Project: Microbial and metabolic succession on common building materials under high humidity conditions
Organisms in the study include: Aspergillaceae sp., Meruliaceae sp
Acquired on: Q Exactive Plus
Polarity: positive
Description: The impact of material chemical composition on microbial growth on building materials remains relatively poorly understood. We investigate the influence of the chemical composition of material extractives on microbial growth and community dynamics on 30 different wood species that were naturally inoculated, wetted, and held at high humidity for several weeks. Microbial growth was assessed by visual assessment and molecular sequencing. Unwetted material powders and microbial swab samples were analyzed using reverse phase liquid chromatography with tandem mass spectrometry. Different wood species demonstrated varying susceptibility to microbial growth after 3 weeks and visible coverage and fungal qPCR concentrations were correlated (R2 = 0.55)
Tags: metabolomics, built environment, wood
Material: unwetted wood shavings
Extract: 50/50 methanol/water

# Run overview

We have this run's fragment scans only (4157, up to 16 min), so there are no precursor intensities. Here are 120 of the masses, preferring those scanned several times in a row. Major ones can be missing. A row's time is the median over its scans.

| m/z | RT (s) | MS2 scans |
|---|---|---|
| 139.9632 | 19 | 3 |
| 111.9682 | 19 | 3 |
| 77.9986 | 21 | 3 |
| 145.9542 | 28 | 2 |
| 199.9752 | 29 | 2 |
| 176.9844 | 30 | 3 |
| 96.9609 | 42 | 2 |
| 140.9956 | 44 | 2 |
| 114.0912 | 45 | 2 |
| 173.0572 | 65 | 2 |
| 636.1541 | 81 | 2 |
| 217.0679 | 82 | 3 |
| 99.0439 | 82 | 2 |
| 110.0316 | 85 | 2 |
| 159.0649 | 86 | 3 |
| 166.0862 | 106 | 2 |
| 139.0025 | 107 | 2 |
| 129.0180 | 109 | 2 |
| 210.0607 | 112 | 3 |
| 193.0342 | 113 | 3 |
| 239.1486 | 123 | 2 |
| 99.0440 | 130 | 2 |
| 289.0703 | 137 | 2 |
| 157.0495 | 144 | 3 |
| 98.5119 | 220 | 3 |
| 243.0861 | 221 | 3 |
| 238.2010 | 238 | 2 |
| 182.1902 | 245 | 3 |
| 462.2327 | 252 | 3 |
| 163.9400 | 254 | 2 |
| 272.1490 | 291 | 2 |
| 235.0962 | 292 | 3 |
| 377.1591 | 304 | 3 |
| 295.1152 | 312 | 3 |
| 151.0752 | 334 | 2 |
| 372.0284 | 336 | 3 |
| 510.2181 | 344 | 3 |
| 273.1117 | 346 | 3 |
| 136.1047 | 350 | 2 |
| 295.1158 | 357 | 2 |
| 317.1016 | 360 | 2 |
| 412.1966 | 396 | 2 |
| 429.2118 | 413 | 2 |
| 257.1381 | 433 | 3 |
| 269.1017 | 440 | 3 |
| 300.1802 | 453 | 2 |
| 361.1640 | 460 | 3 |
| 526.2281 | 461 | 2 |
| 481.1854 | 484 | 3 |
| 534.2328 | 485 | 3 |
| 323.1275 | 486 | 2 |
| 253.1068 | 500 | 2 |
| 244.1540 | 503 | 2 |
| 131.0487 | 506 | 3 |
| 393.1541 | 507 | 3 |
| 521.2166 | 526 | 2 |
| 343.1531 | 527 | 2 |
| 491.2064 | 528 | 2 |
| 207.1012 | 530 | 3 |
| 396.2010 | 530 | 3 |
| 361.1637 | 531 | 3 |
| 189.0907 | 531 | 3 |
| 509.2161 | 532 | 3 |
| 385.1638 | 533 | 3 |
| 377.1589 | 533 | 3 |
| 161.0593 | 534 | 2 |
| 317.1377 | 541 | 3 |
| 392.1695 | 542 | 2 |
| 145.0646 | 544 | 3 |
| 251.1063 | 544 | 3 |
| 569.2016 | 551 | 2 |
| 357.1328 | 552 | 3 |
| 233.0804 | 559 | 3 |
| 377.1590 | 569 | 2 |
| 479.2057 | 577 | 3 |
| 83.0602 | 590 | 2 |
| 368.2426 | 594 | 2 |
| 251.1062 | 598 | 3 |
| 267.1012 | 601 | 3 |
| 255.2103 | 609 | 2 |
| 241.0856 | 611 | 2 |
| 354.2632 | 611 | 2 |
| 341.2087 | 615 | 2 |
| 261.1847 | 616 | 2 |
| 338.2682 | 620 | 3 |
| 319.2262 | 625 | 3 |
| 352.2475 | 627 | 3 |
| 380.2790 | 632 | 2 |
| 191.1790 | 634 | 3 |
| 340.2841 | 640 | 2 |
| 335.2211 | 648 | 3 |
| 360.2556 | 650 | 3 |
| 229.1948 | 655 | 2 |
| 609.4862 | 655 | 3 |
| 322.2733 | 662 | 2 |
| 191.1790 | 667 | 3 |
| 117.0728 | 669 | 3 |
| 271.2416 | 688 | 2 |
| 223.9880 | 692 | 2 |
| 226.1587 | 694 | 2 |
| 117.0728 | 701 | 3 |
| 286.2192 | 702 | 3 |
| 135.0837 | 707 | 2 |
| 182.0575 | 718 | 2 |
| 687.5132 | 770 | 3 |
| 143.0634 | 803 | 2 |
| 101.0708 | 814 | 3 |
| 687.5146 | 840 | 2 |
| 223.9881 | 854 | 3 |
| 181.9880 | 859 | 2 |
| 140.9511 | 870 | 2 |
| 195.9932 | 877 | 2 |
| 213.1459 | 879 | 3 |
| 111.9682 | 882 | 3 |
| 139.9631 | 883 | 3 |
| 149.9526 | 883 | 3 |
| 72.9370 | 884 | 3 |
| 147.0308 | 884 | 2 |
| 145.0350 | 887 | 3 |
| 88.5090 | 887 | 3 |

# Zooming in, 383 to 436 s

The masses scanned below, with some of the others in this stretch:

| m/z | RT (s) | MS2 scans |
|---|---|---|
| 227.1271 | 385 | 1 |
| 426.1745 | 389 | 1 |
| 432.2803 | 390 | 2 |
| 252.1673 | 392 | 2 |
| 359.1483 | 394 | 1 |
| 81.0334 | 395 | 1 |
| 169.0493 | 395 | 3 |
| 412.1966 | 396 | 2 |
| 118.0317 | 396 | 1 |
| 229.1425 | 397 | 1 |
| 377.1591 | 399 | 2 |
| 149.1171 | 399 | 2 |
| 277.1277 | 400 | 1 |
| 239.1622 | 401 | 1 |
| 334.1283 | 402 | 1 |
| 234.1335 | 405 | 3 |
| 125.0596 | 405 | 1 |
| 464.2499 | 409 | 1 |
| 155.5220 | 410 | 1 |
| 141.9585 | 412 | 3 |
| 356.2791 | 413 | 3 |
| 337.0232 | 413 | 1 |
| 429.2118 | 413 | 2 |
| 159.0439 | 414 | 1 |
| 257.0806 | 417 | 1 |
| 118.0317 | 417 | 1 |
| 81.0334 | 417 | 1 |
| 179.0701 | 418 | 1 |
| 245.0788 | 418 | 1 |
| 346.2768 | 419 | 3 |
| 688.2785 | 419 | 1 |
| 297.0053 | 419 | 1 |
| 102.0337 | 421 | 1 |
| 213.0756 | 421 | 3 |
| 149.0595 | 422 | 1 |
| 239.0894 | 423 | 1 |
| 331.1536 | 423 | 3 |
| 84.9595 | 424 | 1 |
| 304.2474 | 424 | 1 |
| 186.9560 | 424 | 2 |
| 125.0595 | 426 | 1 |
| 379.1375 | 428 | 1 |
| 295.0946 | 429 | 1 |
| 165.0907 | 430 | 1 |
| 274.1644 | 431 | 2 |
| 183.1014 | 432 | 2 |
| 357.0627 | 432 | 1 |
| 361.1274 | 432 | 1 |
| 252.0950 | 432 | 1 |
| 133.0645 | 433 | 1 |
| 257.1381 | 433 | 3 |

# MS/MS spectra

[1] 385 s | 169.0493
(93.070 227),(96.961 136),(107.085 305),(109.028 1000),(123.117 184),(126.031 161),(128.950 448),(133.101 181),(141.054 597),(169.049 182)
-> C8H9O4+; most likely C8H8O4 as [M+H]+. No structure assigned. Estimated probability 0.99.
Peak formulas, by exact mass:
- 109.028 C6H5O2+ loss of C2H4O2
- 126.031 C6H6O3+•
- 141.054 C7H9O3+ loss of CO
- 169.049 C8H9O4+ precursor
Possible structures for C8H8O4 [M+H]+ (probability):
- 2,6-Dimethoxyquinone, COC1=CC(=O)C=C(OC)C1=O 0.16
- 2,5-Dimethoxy-1,4-benzoquinone, COC1=CC(=O)C(OC)=CC1=O 0.10
- 4,5-dimethoxycyclohexa-3,5-diene-1,2-dione, COC1=CC(=O)C(=O)C=C1OC 0.04
- 3,5-dimethoxycyclohexa-3,5-diene-1,2-dione, COC1=CC(=O)C(=O)C(OC)=C1 0.04
- none of these 0.66

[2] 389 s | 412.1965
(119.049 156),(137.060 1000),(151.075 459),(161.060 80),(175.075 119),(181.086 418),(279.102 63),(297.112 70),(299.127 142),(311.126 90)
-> C20H30NO8+; most likely C20H26O8 as [M+NH4]+. No structure assigned. Estimated probability 0.99.
Peak formulas, by exact mass:
- 119.049 C8H7O+
- 137.060 C8H9O2+
- 151.075 C9H11O2+
- 161.060 C10H9O2+
- 175.075 C11H11O2+
- 181.086 C10H13O3+
- 279.102 C18H15O3+
- 297.112 C18H17O4+
- 299.127 C18H19O4+
- 311.126 C19H19O4+

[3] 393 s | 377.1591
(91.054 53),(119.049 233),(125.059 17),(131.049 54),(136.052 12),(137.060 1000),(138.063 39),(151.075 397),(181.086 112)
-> Comes out with scan 2, and the two masses fit one molecule, C20H26O8, as [M+NH4]+ there and [M+H-H2O]+ here. The ion is then C20H25O7+.
Peak formulas, by exact mass:
- 91.054 C7H7+
- 119.049 C8H7O+
- 131.049 C9H7O+
- 137.060 C8H9O2+
- 151.075 C9H11O2+
- 181.086 C10H13O3+

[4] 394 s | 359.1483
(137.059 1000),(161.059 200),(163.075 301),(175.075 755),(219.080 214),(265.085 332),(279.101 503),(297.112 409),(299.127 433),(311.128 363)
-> Ion formula C20H23O6+; adduct and structure open. Estimated probability 1.00.
Peak formulas, by exact mass:
- 137.059 C8H9O2+
- 161.059 C10H9O2+
- 163.075 C10H11O2+
- 175.075 C11H11O2+
- 265.085 C17H13O3+
- 279.101 C18H15O3+
- 297.112 C18H17O4+ loss of C2H6O2
- 299.127 C18H19O4+ loss of C2H4O2
- 311.128 C19H19O4+ loss of CH4O2

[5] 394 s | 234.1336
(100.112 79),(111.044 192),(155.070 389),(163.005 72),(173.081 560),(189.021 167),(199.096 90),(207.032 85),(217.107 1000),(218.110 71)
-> Ion formula C10H20NO5+; adduct and structure open. Estimated probability 1.00.
Peak formulas, by exact mass:
- 111.044 C6H7O2+
- 155.070 C8H11O3+
- 173.081 C8H13O4+ loss of C2H7NO
- 199.096 C10H15O4+ loss of H2O + NH3
- 217.107 C10H17O5+ loss of NH3

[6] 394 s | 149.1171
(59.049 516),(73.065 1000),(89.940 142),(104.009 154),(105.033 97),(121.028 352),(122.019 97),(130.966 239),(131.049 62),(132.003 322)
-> C7H17O3+; most likely C7H16O3 as [M+H]+. No structure assigned. Estimated probability 0.98. Likely class: Organooxygen compounds.
Peak formulas, by exact mass:
- 59.049 C3H7O+ loss of C4H10O2
- 73.065 C4H9O+ loss of C3H8O2

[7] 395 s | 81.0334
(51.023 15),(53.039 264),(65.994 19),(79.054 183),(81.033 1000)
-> Tentative composition C5H5O+. Estimated probability 0.83.
Peak formulas, by exact mass:
- 51.023 C4H3+ loss of CH2O
- 53.039 C4H5+ loss of CO
- 81.033 C5H5O+ precursor

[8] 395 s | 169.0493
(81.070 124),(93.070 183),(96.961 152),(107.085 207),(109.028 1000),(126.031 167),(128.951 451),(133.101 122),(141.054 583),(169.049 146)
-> C8H9O4+; most likely C8H8O4 as [M+H]+. No structure assigned. Estimated probability 0.99.
Peak formulas, by exact mass:
- 81.070 C6H9+ loss of C2O4
- 109.028 C6H5O2+ loss of C2H4O2
- 126.031 C6H6O3+•
- 141.054 C7H9O3+ loss of CO
- 169.049 C8H9O4+ precursor
Possible structures for C8H8O4 [M+H]+ (probability):
- 2,6-Dimethoxyquinone, COC1=CC(=O)C=C(OC)C1=O 0.16
- 2,5-Dimethoxy-1,4-benzoquinone, COC1=CC(=O)C(OC)=CC1=O 0.10
- 4,5-dimethoxycyclohexa-3,5-diene-1,2-dione, COC1=CC(=O)C(=O)C=C1OC 0.04
- 3,5-dimethoxycyclohexa-3,5-diene-1,2-dione, COC1=CC(=O)C(=O)C(OC)=C1 0.04
- none of these 0.66

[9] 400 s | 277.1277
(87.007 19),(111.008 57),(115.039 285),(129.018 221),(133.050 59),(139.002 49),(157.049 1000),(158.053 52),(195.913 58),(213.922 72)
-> Triethyl citrate, C12H20O7, [M+H]+, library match (level 2). SMILES O=C(OCC)C(O)(CC(=O)OCC)CC(=O)OCC.
Peak formulas, by exact mass:
- 87.007 C3H3O3+
- 111.008 C5H3O3+
- 115.039 C5H7O3+
- 129.018 C5H5O4+
- 133.050 C5H9O4+
- 157.049 C7H9O4+

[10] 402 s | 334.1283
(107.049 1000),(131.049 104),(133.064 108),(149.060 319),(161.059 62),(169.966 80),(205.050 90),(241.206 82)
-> Ion formula C17H20NO6+; adduct and structure open. Estimated probability 0.98.
Peak formulas, by exact mass:
- 107.049 C7H7O+
- 131.049 C9H7O+
- 133.064 C9H9O+
- 149.060 C9H9O2+
- 161.059 C10H9O2+
- 205.050 C11H9O4+

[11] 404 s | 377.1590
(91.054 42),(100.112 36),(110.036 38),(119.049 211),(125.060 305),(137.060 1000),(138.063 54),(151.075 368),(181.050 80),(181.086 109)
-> This mass peaks at the same time as that of scan 2, and the two masses fit one molecule, C20H26O8, as [M+NH4]+ there and [M+H-H2O]+ here. That would make the ion C20H25O7+.
Peak formulas, by exact mass:
- 91.054 C7H7+
- 119.049 C8H7O+
- 125.060 C7H9O2+
- 137.060 C8H9O2+
- 151.075 C9H11O2+
- 181.050 C9H9O4+
- 181.086 C10H13O3+

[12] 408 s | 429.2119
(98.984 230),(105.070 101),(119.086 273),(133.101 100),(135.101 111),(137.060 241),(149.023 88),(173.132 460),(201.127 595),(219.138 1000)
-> Tentative composition C21H33O9+. Estimated probability 0.67.
Peak formulas, by exact mass:
- 105.070 C8H9+
- 119.086 C9H11+
- 133.101 C10H13+
- 135.101 C6H15O3+
- 137.060 C8H9O2+
- 149.023 C8H5O3+
- 173.132 C13H17+
- 201.127 C14H17O+
- 219.138 C14H19O2+

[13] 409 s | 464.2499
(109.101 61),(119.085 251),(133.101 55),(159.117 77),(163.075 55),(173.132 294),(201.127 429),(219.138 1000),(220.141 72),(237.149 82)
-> C21H38NO10+; most likely C21H34O10 as [M+NH4]+. No structure assigned. Estimated probability 0.95.
Peak formulas, by exact mass:
- 109.101 C8H13+
- 119.085 C9H11+
- 133.101 C10H13+
- 159.117 C12H15+
- 163.075 C10H11O2+
- 173.132 C13H17+
- 201.127 C14H17O+
- 219.138 C14H19O2+
- 237.149 C14H21O3+

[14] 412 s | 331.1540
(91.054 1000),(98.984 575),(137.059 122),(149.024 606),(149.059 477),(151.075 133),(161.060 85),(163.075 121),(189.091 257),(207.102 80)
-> C19H23O5+; most likely C19H22O5 as [M+H]+. No structure assigned. Estimated probability 0.85.
Peak formulas, by exact mass:
- 91.054 C7H7+
- 137.059 C8H9O2+
- 149.024 C8H5O3+
- 149.059 C9H9O2+
- 151.075 C9H11O2+
- 161.060 C10H9O2+
- 163.075 C10H11O2+
- 189.091 C12H13O2+
- 207.102 C12H15O3+

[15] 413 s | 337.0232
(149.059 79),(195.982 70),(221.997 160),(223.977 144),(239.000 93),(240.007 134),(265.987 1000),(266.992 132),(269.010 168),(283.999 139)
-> Tentative formulas, best first: C12H9N4O6S+, score 0.59. The first would be C12H8N4O6S as [M+H]+. If C12H9N4O6S+: assigned product ions: 240.007 C8H6N3O4S+, 149.059 C9H9O2+. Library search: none.

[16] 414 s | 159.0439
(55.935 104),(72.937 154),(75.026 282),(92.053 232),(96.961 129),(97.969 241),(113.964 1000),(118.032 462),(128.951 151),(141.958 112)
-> Tentative composition C10H7O2+. Another ion of the same compound would help confirm this. Some main peaks are unassigned, so the spectrum may be mixed.

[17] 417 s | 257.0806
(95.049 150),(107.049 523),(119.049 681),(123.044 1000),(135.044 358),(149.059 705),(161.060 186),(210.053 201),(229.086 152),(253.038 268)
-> C15H13O4+; most likely C15H12O4 as [M+H]+. No structure assigned. Estimated probability 0.93.
Peak formulas, by exact mass:
- 95.049 C6H7O+
- 107.049 C7H7O+
- 119.049 C8H7O+
- 123.044 C7H7O2+
- 135.044 C8H7O2+
- 149.059 C9H9O2+
- 161.060 C10H9O2+ loss of C5H4O2
- 229.086 C14H13O3+ loss of CO

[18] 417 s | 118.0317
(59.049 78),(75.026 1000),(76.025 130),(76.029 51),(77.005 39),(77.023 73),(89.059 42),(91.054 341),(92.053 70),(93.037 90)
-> Likely aluminium adduct ion: AlC2H7N2O2+. Estimated probability 0.63.

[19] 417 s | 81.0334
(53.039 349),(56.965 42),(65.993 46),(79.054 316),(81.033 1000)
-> Ion formula C5H5O+; adduct and structure open.

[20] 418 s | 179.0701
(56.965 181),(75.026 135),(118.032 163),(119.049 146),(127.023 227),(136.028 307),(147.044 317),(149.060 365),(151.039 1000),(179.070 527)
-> C10H11O3+; most likely C10H10O3 as [M+H]+. No structure assigned. Estimated probability 0.96.
Peak formulas, by exact mass:
- 119.049 C8H7O+ loss of C2H4O2
- 147.044 C9H7O2+ loss of CH4O
- 149.060 C9H9O2+ loss of CH2O
- 151.039 C8H7O3+ loss of C2H4
- 179.070 C10H11O3+ precursor

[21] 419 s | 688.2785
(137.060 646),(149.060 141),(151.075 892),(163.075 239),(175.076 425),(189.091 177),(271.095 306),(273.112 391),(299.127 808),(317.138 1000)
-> C31H46NO16+; most likely C31H42O16 as [M+NH4]+. No structure assigned. Estimated probability 0.98.
Peak formulas, by exact mass:
- 137.060 C8H9O2+
- 149.060 C9H9O2+
- 151.075 C9H11O2+
- 163.075 C10H11O2+
- 175.076 C11H11O2+
- 189.091 C12H13O2+
- 273.112 C16H17O4+
- 299.127 C18H19O4+
- 317.138 C18H21O5+

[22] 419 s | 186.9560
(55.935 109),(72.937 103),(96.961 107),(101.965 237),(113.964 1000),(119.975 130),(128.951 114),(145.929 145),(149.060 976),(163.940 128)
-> Reads as inorganic or metal-containing ion. Estimated probability 0.80.

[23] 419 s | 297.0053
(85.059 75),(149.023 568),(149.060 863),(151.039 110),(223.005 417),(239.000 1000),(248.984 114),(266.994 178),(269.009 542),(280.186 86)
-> Likely calcium adduct ion: CaC8H14O7Cl+. Estimated probability 0.53.

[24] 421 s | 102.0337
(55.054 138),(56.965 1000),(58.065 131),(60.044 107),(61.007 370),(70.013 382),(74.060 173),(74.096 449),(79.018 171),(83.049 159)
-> No confident formula. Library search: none.

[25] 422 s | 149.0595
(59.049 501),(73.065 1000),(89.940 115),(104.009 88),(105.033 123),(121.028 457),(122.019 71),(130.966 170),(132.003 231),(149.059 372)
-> Ion formula C9H9O2+; adduct and structure open.

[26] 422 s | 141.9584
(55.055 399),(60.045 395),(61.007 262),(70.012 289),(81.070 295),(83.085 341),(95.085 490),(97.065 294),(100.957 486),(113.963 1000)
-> Likely iron adduct ion: FeC3H4NO2+. Estimated probability 0.97.

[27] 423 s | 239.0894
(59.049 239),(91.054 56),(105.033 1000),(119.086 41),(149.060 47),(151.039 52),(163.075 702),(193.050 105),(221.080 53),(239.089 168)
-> [M+Na]+ of C10H16O5; best candidate, uncertain: Lactone G (AA-DEG), O=C1CCCCC(=O)OCCOCCO1. Another ion of the same compound would help confirm this. Estimated probability 0.54.
Peak formulas, by exact mass:
- 59.049 C3H7O+
- 91.054 C7H7+
- 105.033 C7H5O+
- 119.086 C9H11+
- 149.060 C9H9O2+
- 151.039 C8H7O3+
- 163.075 C10H11O2+
- 239.089 C10H16NaO5+ precursor

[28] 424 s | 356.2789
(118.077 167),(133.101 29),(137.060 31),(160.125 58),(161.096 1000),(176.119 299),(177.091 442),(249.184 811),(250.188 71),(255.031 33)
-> [M+NH4]+ of C20H34O4; best candidate, uncertain: 1,4-bis(2-tert-butylperoxypropan-2-yl)benzene, CC(C)(C)OOC(C)(C)c1ccc(C(C)(C)OOC(C)(C)C)cc1. Estimated probability 0.57.
Peak formulas, by exact mass:
- 118.077 C9H10+•
- 161.096 C11H13O+
- 176.119 C12H16O+•
- 177.091 C11H13O2+
Possible structures for C20H34O4 [M+NH4]+ (probability):
- 1,4-bis(2-tert-butylperoxypropan-2-yl)benzene, CC(C)(C)OOC(C)(C)c1ccc(C(C)(C)OOC(C)(C)C)cc1 0.57
- none of these 0.43

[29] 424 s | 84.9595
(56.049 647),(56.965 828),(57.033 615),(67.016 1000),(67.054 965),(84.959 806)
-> Reads as inorganic or metal-containing ion. A better scan would help confirm this. Estimated probability 0.78.

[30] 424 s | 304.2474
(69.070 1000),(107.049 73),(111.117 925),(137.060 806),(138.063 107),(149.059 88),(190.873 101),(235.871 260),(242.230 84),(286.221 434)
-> [M+NH4]+ of C16H30O4, probably 2,2,4-Trimethyl-1,3-pentadienol diisobutyrate, CC(C)C(=O)OCC(C)(C)C(OC(=O)C(C)C)C(C)C. Estimated probability 0.84.
Peak formulas, by exact mass:
- 69.070 C5H9+
- 107.049 C7H7O+
- 111.117 C8H15+
- 137.060 C8H9O2+
Possible structures for C16H30O4 [M+NH4]+ (probability):
- 2,2,4-Trimethyl-1,3-pentadienol diisobutyrate, CC(C)C(=O)OCC(C)(C)C(OC(=O)C(C)C)C(C)C 0.84
- none of these 0.16

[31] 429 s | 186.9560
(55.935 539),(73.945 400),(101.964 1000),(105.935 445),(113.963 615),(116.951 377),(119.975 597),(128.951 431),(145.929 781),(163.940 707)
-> Reads as inorganic or metal-containing ion. Estimated probability 0.80.

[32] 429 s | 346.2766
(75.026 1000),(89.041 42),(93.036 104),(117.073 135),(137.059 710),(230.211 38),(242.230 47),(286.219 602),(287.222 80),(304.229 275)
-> Mass differences fit C3H6 to 304.229. Tentative formulas, best first: C19H40NO2S+, score 0.22. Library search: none.

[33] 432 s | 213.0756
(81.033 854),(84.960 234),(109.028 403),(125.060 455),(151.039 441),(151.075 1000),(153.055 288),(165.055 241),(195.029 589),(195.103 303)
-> C10H13O5+; most likely C10H12O5 as [M+H]+. No structure assigned. Estimated probability 0.96.
Peak formulas, by exact mass:
- 81.033 C5H5O+
- 109.028 C6H5O2+
- 125.060 C7H9O2+ loss of C3H4O3
- 151.039 C8H7O3+ loss of C2H6O2
- 151.075 C9H11O2+ loss of CH2O3
- 153.055 C8H9O3+ loss of C2H4O2
- 165.055 C9H9O3+ loss of CH4O2

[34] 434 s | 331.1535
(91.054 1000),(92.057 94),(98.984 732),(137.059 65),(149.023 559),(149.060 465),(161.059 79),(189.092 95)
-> C19H23O5+; most likely C19H22O5 as [M+H]+. No structure assigned. Estimated probability 0.84.
Peak formulas, by exact mass:
- 91.054 C7H7+
- 137.059 C8H9O2+
- 149.023 C8H5O3+
- 149.060 C9H9O2+
- 161.059 C10H9O2+
- 189.092 C12H13O2+

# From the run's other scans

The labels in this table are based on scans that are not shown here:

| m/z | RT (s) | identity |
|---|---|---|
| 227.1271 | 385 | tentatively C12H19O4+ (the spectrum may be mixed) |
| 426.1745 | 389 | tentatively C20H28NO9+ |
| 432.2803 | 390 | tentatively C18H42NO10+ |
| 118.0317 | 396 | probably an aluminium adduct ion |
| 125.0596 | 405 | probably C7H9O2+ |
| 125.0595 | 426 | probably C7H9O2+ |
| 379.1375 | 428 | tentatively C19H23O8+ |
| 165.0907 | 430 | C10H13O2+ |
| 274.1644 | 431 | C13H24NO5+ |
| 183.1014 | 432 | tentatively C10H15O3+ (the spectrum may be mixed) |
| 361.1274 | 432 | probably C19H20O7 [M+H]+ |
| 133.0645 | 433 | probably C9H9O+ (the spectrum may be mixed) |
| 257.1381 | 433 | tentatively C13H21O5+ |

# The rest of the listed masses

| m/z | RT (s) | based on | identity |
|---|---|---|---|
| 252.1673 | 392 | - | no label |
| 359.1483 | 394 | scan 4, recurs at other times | C20H23O6+ (perhaps background, or a peak's tail) |
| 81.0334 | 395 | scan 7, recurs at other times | tentatively C5H5O+ (perhaps background, or a peak's tail) |
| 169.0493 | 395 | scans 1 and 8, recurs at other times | probably C8H8O4 [M+H]+ (perhaps background, or a peak's tail) |
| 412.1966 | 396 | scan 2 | probably C20H26O8 [M+NH4]+ |
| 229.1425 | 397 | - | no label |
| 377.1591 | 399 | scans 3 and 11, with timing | probably [M+H-H2O]+ of the molecule that gives 412.1966 (C20H26O8) |
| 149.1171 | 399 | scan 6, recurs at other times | probably C7H16O3 [M+H]+ (perhaps background, or a peak's tail) |
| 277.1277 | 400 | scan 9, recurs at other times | putatively Triethyl citrate, C12H20O7 [M+H]+, usually a lab contaminant (perhaps background, or a peak's tail) |
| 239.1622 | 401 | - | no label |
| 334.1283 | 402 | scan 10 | C17H20NO6+ |
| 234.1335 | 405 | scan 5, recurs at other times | C10H20NO5+ (perhaps background, or a peak's tail) |
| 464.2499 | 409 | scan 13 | probably C21H34O10 [M+NH4]+ |
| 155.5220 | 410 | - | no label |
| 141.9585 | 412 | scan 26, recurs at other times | probably an iron adduct ion (perhaps background, or a peak's tail) |
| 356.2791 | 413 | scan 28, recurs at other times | tentatively 1,4-bis(2-tert-butylperoxypropan-2-yl)benzene, C20H34O4 [M+NH4]+, usually a lab contaminant (perhaps background, or a peak's tail) |
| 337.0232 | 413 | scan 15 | no label |
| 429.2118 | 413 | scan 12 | tentatively C21H33O9+ |
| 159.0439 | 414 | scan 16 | tentatively C10H7O2+ (the spectrum may be mixed) |
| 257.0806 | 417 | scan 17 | probably C15H12O4 [M+H]+ |
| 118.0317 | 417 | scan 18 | probably an aluminium adduct ion |
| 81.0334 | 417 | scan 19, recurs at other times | probably C5H5O+ (perhaps background, or a peak's tail) |
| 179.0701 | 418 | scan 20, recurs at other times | probably C10H10O3 [M+H]+ (perhaps background, or a peak's tail) |
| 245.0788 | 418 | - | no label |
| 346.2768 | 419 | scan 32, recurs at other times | no label (perhaps background, or a peak's tail) |
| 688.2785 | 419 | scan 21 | probably C31H42O16 [M+NH4]+ |
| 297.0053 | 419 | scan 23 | probably a calcium adduct ion |
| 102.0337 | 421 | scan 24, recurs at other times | no label (perhaps background, or a peak's tail) |
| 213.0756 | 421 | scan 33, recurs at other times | probably C10H12O5 [M+H]+ (perhaps background, or a peak's tail) |
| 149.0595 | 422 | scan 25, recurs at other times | probably C9H9O2+ (perhaps background, or a peak's tail) |
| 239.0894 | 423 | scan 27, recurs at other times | tentatively Lactone G (AA-DEG), C10H16O5 [M+Na]+, usually a lab contaminant (perhaps background, or a peak's tail) |
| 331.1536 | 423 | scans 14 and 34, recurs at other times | probably C19H22O5 [M+H]+ (perhaps background, or a peak's tail) |
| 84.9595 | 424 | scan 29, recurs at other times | probably an inorganic or metal-containing ion (perhaps background, or a peak's tail) |
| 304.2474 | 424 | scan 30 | likely 2,2,4-Trimethyl-1,3-pentadienol diisobutyrate, C16H30O4 [M+NH4]+, usually a lab contaminant |
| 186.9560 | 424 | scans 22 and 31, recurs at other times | probably an inorganic or metal-containing ion (perhaps background, or a peak's tail) |
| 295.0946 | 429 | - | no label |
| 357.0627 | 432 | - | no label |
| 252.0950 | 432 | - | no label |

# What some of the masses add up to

- At 396 s, 2 masses probably come from one molecule, C20H26O8: 412.1966 [M+NH4]+ and 377.1591 [M+H-H2O]+.